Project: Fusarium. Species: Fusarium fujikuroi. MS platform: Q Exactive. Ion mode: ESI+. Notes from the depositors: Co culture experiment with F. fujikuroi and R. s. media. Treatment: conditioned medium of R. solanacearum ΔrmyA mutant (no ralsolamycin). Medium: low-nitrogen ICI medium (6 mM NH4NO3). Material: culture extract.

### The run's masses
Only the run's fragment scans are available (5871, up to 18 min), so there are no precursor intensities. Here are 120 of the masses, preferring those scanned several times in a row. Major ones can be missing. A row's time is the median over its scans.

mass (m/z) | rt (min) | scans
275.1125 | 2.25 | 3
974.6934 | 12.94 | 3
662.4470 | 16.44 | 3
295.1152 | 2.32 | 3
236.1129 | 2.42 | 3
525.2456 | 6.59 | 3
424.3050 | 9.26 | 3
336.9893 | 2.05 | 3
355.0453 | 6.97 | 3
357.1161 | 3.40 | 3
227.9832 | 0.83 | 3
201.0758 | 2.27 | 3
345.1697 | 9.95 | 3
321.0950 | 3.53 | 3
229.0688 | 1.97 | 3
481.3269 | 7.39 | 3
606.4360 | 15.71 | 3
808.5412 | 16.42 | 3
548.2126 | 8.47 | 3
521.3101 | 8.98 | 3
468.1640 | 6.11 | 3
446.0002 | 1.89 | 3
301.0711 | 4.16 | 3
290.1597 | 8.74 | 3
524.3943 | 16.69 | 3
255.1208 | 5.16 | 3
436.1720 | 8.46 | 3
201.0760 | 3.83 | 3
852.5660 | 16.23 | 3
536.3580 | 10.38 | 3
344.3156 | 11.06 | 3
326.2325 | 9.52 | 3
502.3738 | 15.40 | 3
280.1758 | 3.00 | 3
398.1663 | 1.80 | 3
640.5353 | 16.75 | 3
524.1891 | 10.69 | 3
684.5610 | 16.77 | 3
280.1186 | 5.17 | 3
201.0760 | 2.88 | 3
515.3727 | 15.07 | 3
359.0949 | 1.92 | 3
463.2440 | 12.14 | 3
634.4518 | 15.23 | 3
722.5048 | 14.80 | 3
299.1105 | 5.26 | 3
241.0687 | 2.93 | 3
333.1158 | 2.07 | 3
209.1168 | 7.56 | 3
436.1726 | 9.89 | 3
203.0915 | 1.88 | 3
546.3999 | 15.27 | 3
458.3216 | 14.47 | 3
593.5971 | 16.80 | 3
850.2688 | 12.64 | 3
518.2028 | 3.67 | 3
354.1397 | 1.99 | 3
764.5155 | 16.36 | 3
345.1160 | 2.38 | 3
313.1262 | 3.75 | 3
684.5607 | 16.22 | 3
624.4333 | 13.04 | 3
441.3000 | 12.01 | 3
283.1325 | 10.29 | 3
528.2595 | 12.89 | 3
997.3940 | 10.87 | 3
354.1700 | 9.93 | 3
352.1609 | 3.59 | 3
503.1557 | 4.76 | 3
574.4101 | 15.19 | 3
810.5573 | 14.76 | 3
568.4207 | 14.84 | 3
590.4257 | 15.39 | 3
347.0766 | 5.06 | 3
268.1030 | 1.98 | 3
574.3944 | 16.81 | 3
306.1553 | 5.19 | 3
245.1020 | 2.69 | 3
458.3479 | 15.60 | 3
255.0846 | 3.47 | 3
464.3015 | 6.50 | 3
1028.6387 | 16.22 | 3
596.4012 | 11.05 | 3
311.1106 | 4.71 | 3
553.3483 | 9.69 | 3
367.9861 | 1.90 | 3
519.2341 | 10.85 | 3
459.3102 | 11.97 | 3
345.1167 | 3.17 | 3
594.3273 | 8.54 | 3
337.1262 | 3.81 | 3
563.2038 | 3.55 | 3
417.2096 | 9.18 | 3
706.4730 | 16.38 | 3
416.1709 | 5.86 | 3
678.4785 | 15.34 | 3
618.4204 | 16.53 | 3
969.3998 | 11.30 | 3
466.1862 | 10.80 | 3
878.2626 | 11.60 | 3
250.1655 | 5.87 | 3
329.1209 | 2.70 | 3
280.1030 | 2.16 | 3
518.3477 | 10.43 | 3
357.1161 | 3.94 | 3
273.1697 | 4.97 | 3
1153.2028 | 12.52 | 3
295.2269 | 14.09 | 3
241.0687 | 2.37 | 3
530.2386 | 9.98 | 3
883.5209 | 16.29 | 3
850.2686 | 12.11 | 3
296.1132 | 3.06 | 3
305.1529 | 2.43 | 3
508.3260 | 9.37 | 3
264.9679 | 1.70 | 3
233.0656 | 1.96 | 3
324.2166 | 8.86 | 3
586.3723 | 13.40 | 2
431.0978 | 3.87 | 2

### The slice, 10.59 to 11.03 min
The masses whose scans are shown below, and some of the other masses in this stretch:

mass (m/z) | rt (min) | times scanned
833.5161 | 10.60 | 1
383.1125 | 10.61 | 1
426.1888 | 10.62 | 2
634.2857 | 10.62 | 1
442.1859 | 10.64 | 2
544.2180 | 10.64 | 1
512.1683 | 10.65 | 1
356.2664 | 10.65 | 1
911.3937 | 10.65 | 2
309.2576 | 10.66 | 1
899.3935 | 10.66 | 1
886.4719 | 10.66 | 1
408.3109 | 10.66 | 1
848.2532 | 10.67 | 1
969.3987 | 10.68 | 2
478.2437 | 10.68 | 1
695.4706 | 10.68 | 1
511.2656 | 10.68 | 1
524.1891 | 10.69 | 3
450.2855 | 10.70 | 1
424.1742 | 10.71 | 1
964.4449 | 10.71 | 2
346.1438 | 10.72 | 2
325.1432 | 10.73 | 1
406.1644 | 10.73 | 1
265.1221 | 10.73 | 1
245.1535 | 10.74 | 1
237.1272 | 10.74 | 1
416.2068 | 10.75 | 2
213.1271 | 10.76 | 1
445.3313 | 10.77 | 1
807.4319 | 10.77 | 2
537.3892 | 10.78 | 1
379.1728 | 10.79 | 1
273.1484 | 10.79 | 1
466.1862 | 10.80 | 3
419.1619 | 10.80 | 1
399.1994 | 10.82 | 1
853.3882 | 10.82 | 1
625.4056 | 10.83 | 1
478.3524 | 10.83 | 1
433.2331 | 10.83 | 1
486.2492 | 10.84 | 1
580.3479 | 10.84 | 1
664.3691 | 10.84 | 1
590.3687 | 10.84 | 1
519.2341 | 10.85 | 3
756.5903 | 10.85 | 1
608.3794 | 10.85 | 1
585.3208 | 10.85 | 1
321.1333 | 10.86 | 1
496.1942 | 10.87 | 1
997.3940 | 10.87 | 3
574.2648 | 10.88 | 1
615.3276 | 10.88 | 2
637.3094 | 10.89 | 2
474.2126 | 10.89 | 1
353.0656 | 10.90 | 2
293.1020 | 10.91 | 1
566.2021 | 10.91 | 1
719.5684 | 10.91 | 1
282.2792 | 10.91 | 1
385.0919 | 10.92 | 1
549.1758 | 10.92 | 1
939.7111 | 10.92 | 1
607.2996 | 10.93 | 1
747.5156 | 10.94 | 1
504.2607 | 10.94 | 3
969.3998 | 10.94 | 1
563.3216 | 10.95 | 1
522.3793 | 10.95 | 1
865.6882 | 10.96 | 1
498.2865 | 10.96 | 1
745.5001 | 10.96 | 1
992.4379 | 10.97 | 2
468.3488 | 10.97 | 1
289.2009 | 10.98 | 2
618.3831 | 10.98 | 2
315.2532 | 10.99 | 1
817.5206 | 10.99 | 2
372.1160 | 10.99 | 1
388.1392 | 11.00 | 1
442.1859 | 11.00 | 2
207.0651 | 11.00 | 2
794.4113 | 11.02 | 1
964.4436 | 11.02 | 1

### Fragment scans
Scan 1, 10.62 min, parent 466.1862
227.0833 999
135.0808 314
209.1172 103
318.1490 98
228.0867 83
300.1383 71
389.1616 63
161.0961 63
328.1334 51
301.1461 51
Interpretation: Best ion formula, uncertain: C26H28NO7+.

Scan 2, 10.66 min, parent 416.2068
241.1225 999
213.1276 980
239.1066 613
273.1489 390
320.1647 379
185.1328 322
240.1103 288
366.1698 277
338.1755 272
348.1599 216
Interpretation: [M+H]+ of C23H29NO6; a weak lead is CC=C(C=C(C)C=C(C)C=CC=C(C)C(=O)C1C(=O)NC2(O)CCOC12)C(=O)OC or something close to it. Estimated probability 0.51.
Peaks:
  366.1698: C22H24NO4+
  348.1599: C22H22NO3+
  338.1755: C21H24NO3+
  320.1647: C21H22NO2+
  273.1489: C17H21O3+
  241.1225: C16H17O2+
  239.1066: C16H15O2+
  213.1276: C15H17O+
  185.1328: C14H17+
Possible structures for C23H29NO6 [M+H]+ (probability):
  0.41 CC=C(C=C(C)C=C(C)C=CC=C(C)C(=O)C1C(=O)NC2(O)CCOC12)C(=O)OC
  0.59 other

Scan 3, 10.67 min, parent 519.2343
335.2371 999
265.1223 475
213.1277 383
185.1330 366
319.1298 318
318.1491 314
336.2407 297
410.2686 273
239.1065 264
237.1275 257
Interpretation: Best ion formula, uncertain: C26H35N2O9+. Another ion of the same compound would help confirm this. Estimated probability 0.89.
Peaks:
  335.2371: C24H31O+
  319.1298: C16H19N2O5+
  265.1223: C18H17O2+
  239.1065: C16H15O2+
  237.1275: C17H17O+
  213.1277: C15H17O+
  185.1330: C14H17+

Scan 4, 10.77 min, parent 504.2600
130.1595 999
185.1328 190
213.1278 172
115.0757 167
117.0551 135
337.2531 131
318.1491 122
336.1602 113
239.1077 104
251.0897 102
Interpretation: Low-mass fragments fit 130.1595 C8H20N+, 117.0551 C5H9O3+, 115.0757 C6H11O2+.

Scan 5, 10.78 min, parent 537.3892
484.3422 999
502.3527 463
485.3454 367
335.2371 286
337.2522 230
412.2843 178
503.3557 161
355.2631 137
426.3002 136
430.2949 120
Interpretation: Likely formula C30H49NO6 ([M+NH4]+, ion C30H53N2O6+). Estimated probability 0.88.
Peaks:
  502.3527: C30H48NO5+
  484.3422: C30H46NO4+
  426.3002: C27H40NO3+
  412.2843: C23H40O6+•

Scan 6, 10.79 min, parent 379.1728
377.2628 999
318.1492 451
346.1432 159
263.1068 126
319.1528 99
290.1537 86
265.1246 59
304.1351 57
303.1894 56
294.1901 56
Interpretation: Reads as metal adduct ion. Estimated probability 0.51.

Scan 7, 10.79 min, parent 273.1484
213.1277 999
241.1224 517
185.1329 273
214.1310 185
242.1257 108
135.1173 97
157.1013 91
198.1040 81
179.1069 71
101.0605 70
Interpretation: The ion is C17H21O3+. Possibly formed in the source. Estimated probability 0.99.
Peaks:
  241.1224: C16H17O2+
  213.1277: C15H17O+
  185.1329: C14H17+
  179.1069: C11H15O2+
  157.1013: C12H13+
  135.1173: C10H15+
  101.0605: C5H9O2+

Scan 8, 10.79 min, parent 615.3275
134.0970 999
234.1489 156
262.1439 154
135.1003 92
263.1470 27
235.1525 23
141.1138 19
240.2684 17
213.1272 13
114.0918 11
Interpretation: The ion is C33H47N2O9+. Another ion of the same compound would help confirm this. Estimated probability 0.92.
Peaks:
  262.1439: C15H20NO3+
  234.1489: C14H20NO2+
  134.0970: C9H12N+

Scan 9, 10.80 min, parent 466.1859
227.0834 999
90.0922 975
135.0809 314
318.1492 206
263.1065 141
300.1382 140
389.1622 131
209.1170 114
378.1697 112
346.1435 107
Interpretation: Best ion formula, uncertain: C26H28NO7+. Estimated probability 0.61.
Peaks:
  389.1622: C21H25O7+
  378.1697: C23H24NO4+
  346.1435: C22H20NO3+
  318.1492: C21H20NO2+
  300.1382: C21H18NO+
  263.1065: C18H15O2+
  135.0809: C9H11O+
  90.0922: C4H12NO+

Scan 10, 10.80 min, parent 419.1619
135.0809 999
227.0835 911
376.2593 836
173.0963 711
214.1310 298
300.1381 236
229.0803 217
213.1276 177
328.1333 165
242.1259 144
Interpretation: Likely formula C23H27ClO5 ([M+H]+, ion C23H28ClO5+). Estimated probability 0.77. Class: Benzene and substituted derivatives.
Peaks:
  328.1333: C19H20O5+•
  300.1381: C18H20O4+•
  227.0835: C12H16ClO2+
  213.1276: C15H17O+
  173.0963: C12H13O+
  135.0809: C9H11O+

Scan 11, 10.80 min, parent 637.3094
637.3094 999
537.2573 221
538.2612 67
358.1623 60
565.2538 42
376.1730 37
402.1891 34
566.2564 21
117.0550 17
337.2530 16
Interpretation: Likely formula C33H46N2O9 ([M+Na]+, ion C33H46N2NaO9+). Estimated probability 0.90.
Peaks:
  637.3094: C33H46N2NaO9+ precursor
  565.2538: C29H38N2NaO8+
  537.2573: C28H38N2NaO7+
  402.1891: C20H29NNaO6+
  376.1730: C18H27NNaO6+
  358.1623: C18H25NNaO5+
  117.0550: C5H9O3+

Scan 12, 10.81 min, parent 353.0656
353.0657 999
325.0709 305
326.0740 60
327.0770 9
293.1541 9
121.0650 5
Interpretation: Mass differences fit CO to 325.0709. Formula candidates: C19H13O7+ 0.57. Top candidate: [M+H]+ of C19H12O7.

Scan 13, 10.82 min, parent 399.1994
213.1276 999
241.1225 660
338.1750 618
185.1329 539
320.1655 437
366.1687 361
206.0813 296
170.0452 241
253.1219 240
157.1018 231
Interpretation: Low-mass fragments fit 157.1018 C12H13+.

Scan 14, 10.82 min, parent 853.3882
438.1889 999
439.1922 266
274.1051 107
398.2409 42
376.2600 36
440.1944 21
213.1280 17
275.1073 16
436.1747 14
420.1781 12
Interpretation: Comes out with scan 2, and together they fit one molecule, C23H29NO6, as [M+H]+ there and [2M+Na]+ here. The ion is then C46H58N2NaO12+.
Peaks:
  398.2409: C17H36NO9+
  274.1051: C13H17NNaO4+

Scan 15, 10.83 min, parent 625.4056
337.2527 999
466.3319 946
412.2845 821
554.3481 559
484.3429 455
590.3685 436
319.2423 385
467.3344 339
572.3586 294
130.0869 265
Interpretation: Likely formula C33H53NO9 ([M+NH4]+, ion C33H57N2O9+). Estimated probability 0.74.
Peaks:
  590.3685: C33H52NO8+
  572.3586: C33H50NO7+
  554.3481: C33H48NO6+
  484.3429: C30H46NO4+
  466.3319: C30H44NO3+
  412.2845: C23H40O6+•
  337.2527: C24H33O+
  319.2423: C24H31+
  130.0869: C6H12NO2+

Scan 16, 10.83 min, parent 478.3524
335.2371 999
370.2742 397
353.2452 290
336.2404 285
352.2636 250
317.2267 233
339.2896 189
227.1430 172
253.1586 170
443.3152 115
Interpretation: The ion is C28H48NO5+. Much of the strong signal is not assigned to this ion.

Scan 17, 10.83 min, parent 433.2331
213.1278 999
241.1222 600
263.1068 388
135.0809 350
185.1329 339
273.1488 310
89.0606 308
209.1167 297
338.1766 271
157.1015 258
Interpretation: Likely formula C23H29NO6 ([M+NH4]+, ion C23H33N2O6+). Estimated probability 0.95.
Peaks:
  338.1766: C21H24NO3+
  273.1488: C17H21O3+
  241.1222: C16H17O2+
  213.1278: C15H17O+
  185.1329: C14H17+
  157.1015: C12H13+
  135.0809: C9H11O+

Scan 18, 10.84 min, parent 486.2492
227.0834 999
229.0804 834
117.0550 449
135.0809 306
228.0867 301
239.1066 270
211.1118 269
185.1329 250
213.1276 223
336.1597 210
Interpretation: Low-mass fragments fit 135.0809 C9H11O+, 117.0550 C5H9O3+.

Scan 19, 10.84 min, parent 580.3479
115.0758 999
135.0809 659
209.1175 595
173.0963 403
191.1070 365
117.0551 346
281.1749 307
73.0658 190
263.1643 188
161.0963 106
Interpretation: Likely formula C31H46O9 ([M+NH4]+, ion C31H50NO9+). Estimated probability 0.99. Class: Benzene and substituted derivatives.
Peaks:
  281.1749: C16H25O4+
  263.1643: C16H23O3+
  209.1175: C12H17O3+
  191.1070: C12H15O2+
  173.0963: C12H13O+
  161.0963: C11H13O+
  135.0809: C9H11O+
  117.0551: C5H9O3+
  115.0758: C6H11O2+
  73.0658: C4H9O+

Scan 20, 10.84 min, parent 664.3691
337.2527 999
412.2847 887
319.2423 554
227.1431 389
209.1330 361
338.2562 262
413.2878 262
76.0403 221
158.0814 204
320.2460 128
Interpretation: Low-mass fragments fit 76.0403 C2H6NO2+.

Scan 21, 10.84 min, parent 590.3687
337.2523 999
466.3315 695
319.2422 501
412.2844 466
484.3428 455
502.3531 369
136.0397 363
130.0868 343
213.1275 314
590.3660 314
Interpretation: Elutes with scan 15, and together they fit one molecule, C33H53NO9, as [M+NH4]+ there and [M+H-H2O]+ here. The ion is then C33H52NO8+.
Peaks:
  590.3660: C33H52NO8+ precursor
  502.3531: C30H48NO5+
  484.3428: C30H46NO4+
  466.3315: C30H44NO3+
  412.2844: C26H38NO3+
  337.2523: C24H33O+
  319.2422: C24H31+
  213.1275: C15H17O+
  136.0397: C7H6NO2+
  130.0868: C6H12NO2+
Possible structures for C33H51NO8 [M+H]+ (probability):
  0.10 CC(CCC(=O)NCC(=O)O)C1CCC2C3C(=O)CC4CC(OC(=O)CCCCCC(=O)O)CCC4(C)C3CCC12C (in silico)
  0.90 other

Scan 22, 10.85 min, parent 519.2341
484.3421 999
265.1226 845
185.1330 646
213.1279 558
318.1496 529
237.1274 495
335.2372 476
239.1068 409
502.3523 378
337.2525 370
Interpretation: Best ion formula, uncertain: C26H35N2O9+. Another ion of the same compound would help confirm this. Estimated probability 0.88.
Peaks:
  337.2525: C24H33O+
  335.2372: C24H31O+
  265.1226: C18H17O2+
  239.1068: C16H15O2+
  237.1274: C17H17O+
  213.1279: C15H17O+
  185.1330: C14H17+

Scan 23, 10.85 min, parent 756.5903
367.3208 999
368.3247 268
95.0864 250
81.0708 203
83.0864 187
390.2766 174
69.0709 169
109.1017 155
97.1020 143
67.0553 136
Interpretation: Likely formula C43H82NO7P ([M+H]+, ion C43H83NO7P+). Estimated probability 0.98. Class: Glycerophospholipids.
Peaks:
  390.2766: C20H41NO4P+
  367.3208: C23H43O3+
  109.1017: C8H13+
  97.1020: C7H13+
  95.0864: C7H11+
  83.0864: C6H11+
  81.0708: C6H9+
  69.0709: C5H9+
  67.0553: C5H7+

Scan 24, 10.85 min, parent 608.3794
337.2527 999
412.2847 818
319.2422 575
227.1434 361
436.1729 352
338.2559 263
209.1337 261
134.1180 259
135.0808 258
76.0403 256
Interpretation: Elutes with scan 15, and together they fit one molecule, C33H53NO9, as [M+NH4]+ there and [M+H]+ here. The ion is then C33H54NO9+.
Peaks:
  436.1729: C22H28O9+•
  412.2847: C26H38NO3+
  337.2527: C24H33O+
  319.2422: C24H31+
  227.1434: C16H19O+
  209.1337: C16H17+
  135.0808: C9H11O+
  134.1180: C6H16NO2+
  76.0403: C2H6NO2+
Possible structures for C33H53NO9 [M+H]+ (probability):
  0.12 CC(CCC(=O)NCC(=O)O)C1CCC2C3C(O)CC4CC(OC(=O)CCCCCC(=O)O)CCC4(C)C3CC(O)C12C (in silico)
  0.03 CC(CCC(=O)NCC(=O)O)C1CCC2C3C(O)CC4CC(O)CCC4(C)C3CC(OC(=O)CCCCCC(=O)O)C12C (in silico)
  0.85 other

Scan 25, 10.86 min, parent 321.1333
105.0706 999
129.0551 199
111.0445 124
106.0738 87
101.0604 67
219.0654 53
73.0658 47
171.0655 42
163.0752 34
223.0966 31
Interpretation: Likely formula C17H20O6 ([M+H]+, ion C17H21O6+). Estimated probability 0.75.
Peaks:
  219.0654: C12H11O4+
  171.0655: C8H11O4+
  129.0551: C6H9O3+
  111.0445: C6H7O2+
  105.0706: C8H9+
  101.0604: C5H9O2+
  73.0658: C4H9O+

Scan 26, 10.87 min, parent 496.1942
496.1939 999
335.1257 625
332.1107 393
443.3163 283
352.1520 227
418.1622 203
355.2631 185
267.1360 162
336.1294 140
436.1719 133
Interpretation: Likely formula C25H31NO8 ([M+Na]+, ion C25H31NNaO8+). Estimated probability 0.97.
Peaks:
  496.1939: C25H31NNaO8+ precursor
  352.1520: C19H23NNaO4+
  335.1257: C19H20NaO4+
  332.1107: C15H19NNaO6+
  267.1360: C16H20NaO2+

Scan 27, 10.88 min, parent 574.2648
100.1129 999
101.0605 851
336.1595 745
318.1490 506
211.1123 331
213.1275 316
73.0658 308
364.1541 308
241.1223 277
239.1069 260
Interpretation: Likely formula C30H39NO10 ([M+H]+, ion C30H40NO10+). Estimated probability 0.87.
Peaks:
  364.1541: C22H22NO4+
  336.1595: C21H22NO3+
  318.1490: C21H20NO2+
  241.1223: C16H17O2+
  239.1069: C16H15O2+
  213.1275: C15H17O+
  211.1123: C15H15O+
  101.0605: C5H9O2+
  100.1129: C6H14N+
  73.0658: C4H9O+

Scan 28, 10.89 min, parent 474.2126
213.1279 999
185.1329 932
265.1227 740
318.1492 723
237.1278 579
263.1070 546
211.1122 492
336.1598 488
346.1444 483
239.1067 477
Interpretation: Likely calcium adduct ion: CaC16H39N4O7Cl+. Estimated probability 0.51.

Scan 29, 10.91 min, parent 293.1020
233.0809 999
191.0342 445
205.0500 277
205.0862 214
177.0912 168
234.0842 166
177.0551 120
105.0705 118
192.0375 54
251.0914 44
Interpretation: Likely formula C15H16O6 ([M+H]+, ion C15H17O6+). Estimated probability 1.00.
Peaks:
  251.0914: C13H15O5+
  233.0809: C13H13O4+
  205.0862: C12H13O3+
  205.0500: C11H9O4+
  191.0342: C10H7O4+
  177.0912: C11H13O2+
  177.0551: C10H9O3+
  105.0705: C8H9+

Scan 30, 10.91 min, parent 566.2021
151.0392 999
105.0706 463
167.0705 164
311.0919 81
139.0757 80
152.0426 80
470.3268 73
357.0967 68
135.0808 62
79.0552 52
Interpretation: Best ion formula, uncertain: C28H33NNaO10+. Another ion of the same compound would help confirm this. Estimated probability 0.59.
Peaks:
  311.0919: C18H15O5+
  167.0705: C9H11O3+
  151.0392: C8H7O3+
  139.0757: C8H11O2+
  135.0808: C9H11O+
  105.0706: C8H9+
  79.0552: C6H7+

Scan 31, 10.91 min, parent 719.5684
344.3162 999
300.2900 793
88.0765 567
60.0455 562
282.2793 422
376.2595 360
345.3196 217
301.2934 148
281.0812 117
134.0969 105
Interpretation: Low-mass fragments fit 134.0969 C9H12N+, 88.0765 C4H10NO+.

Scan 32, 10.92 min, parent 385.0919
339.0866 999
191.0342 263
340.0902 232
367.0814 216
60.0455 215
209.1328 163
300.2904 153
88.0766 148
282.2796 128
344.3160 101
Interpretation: Likely formula C20H16O8 ([M+H]+, ion C20H17O8+). Estimated probability 0.97.
Peaks:
  367.0814: C20H15O7+
  339.0866: C19H15O6+
  191.0342: C10H7O4+

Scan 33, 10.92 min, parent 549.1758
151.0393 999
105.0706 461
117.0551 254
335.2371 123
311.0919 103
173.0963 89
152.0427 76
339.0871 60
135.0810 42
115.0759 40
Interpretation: Best ion formula, uncertain: C30H29O10+. Estimated probability 0.63.
Peaks:
  339.0871: C19H15O6+
  311.0919: C18H15O5+
  173.0963: C12H13O+
  151.0393: C8H7O3+
  135.0810: C9H11O+
  117.0551: C5H9O3+
  115.0759: C6H11O2+
  105.0706: C8H9+

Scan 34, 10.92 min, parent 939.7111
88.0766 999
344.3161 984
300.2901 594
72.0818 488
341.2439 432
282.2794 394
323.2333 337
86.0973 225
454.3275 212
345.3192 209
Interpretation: Low-mass fragments fit 88.0766 C4H10NO+, 86.0973 C5H12N+.

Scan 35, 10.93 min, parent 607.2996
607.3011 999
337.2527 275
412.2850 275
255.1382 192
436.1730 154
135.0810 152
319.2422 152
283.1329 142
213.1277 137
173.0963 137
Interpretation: Low-mass fragments fit 135.0810 C9H11O+. Formula candidates: C27H48N2O11P+ 0.16.

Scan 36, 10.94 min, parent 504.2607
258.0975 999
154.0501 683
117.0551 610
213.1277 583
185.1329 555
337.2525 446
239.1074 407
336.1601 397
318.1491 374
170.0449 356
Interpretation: Likely formula C27H37NO8 ([M+H]+, ion C27H38NO8+). This scan alone may not settle the call. Estimated probability 0.74.
Peaks:
  337.2525: C24H33O+
  258.0975: C11H16NO6+
  239.1074: C16H15O2+
  213.1277: C15H17O+
  185.1329: C14H17+
  170.0449: C7H8NO4+
  154.0501: C7H8NO3+
  117.0551: C5H9O3+

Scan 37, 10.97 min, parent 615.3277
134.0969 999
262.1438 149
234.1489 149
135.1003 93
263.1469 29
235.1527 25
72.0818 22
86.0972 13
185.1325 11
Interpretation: Elutes with scan 11, and together they fit one molecule, C33H46N2O9, as [M+Na]+ there and [M+H]+ here. So this ion is probably C33H47N2O9+.
Peaks:
  262.1438: C15H20NO3+
  234.1489: C14H20NO2+
  134.0969: C9H12N+

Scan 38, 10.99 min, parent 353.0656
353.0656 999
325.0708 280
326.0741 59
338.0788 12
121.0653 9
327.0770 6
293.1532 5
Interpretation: Formula candidates: C19H13O7+ 0.49.

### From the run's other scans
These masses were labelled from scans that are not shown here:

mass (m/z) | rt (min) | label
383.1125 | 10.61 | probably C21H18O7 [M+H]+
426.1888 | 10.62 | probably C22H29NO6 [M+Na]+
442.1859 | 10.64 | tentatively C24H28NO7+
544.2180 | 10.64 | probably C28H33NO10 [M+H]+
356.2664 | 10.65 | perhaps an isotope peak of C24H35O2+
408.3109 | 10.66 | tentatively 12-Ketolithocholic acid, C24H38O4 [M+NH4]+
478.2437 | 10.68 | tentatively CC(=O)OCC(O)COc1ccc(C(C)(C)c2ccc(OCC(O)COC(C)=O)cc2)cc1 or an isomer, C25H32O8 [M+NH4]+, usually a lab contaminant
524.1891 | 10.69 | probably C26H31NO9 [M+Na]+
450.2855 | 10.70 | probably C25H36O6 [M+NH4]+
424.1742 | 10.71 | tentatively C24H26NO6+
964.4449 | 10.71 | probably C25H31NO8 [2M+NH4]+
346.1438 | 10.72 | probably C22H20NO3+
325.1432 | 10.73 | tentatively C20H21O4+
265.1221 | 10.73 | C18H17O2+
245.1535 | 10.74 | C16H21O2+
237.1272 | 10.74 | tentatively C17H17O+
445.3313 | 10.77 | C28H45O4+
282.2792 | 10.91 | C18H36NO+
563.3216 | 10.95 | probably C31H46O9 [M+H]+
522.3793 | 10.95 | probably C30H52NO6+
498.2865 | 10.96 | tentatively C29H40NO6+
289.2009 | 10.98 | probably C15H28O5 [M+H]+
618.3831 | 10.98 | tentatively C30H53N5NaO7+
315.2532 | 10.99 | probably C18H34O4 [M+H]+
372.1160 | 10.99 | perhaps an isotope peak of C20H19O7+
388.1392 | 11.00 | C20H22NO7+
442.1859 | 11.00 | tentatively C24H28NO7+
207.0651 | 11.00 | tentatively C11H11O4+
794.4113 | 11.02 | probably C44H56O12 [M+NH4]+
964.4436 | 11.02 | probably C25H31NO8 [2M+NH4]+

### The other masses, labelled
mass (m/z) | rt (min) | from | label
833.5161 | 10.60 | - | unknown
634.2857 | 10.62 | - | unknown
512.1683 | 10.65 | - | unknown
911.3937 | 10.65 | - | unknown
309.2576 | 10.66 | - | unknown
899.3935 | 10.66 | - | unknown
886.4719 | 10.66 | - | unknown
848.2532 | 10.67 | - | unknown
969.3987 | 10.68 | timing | probably [2M+Na]+ of the molecule that gives 964.4449 (C25H31NO8)
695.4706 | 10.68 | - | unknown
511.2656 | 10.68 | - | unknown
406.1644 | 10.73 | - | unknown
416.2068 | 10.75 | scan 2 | tentatively CC=C(C=C(C)C=C(C)C=CC=C(C)C(=O)C1C(=O)NC2(O)CCOC12)C(=O)OC or an isomer, C23H29NO6 [M+H]+
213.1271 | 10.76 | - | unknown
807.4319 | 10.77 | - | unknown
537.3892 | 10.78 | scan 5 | probably C30H49NO6 [M+NH4]+
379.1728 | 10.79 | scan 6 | probably a metal adduct ion
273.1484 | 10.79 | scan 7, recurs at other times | C17H21O3+ (perhaps background, or a peak's tail)
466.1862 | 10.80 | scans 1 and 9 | tentatively C26H28NO7+
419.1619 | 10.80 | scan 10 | probably C23H27ClO5 [M+H]+
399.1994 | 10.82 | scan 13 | unknown
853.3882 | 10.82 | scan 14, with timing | probably [2M+Na]+ of the molecule that gives 416.2068 (C23H29NO6)
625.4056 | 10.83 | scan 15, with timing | probably [M+NH4]+ of the molecule that gives 608.3794 (C33H53NO9)
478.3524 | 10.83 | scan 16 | probably C28H48NO5+ (the spectrum may be mixed)
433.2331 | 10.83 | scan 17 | probably C23H29NO6 [M+NH4]+
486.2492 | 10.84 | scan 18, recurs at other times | unknown (perhaps background, or a peak's tail)
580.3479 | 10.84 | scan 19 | probably C31H46O9 [M+NH4]+
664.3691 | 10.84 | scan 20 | unknown
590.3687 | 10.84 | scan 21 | probably C33H51NO8 [M+H]+
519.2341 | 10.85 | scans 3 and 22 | tentatively C26H35N2O9+
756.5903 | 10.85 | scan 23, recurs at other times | probably C43H82NO7P [M+H]+ (perhaps background, or a peak's tail)
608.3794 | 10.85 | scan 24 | probably C33H53NO9 [M+H]+
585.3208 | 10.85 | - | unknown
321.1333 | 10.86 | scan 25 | probably C17H20O6 [M+H]+
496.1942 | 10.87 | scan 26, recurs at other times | probably C25H31NO8 [M+Na]+ (perhaps background, or a peak's tail)
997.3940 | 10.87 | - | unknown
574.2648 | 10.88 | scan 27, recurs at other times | probably C30H39NO10 [M+H]+ (perhaps background, or a peak's tail)
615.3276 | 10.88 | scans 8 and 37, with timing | probably [M+H]+ of the molecule that gives 637.3094 (C33H46N2O9)
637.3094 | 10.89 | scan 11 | probably C33H46N2O9 [M+Na]+
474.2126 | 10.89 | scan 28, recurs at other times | probably a calcium adduct ion (perhaps background, or a peak's tail)
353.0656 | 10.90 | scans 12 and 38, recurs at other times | unknown (perhaps background, or a peak's tail)
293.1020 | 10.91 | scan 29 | probably C15H16O6 [M+H]+
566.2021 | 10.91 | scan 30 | tentatively C28H33NNaO10+
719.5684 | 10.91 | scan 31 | unknown
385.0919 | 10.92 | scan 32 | probably C20H16O8 [M+H]+
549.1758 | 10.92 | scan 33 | tentatively C30H29O10+
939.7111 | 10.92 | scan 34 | unknown
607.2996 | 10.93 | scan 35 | unknown
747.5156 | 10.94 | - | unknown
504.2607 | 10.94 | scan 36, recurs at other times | probably C27H37NO8 [M+H]+ (perhaps background, or a peak's tail)
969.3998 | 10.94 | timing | probably [2M+Na]+ of the molecule that gives 964.4436 (C25H31NO8)
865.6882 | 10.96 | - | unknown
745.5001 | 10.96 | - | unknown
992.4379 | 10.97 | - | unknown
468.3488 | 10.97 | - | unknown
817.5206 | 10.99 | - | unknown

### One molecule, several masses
- At 10.71 min, 2 masses probably come from one molecule, C25H31NO8: 964.4449 [2M+NH4]+ and 969.3987 [2M+Na]+.
- At 10.75 min, 2 masses probably come from one molecule, tentatively CC=C(C=C(C)C=C(C)C=CC=C(C)C(=O)C1C(=O)NC2(O)CCOC12)C(=O)OC or an isomer (C23H29NO6): 416.2068 [M+H]+ and 853.3882 [2M+Na]+.
- At 10.85 min, 2 masses probably come from one molecule, C33H53NO9: 608.3794 [M+H]+ and 625.4056 [M+NH4]+.
- At 10.89 min, 2 masses probably come from one molecule, C33H46N2O9: 637.3094 [M+Na]+ and 615.3276 [M+H]+.
- At 11.02 min, 2 masses probably come from one molecule, C25H31NO8: 964.4436 [2M+NH4]+ and 969.3998 [2M+Na]+.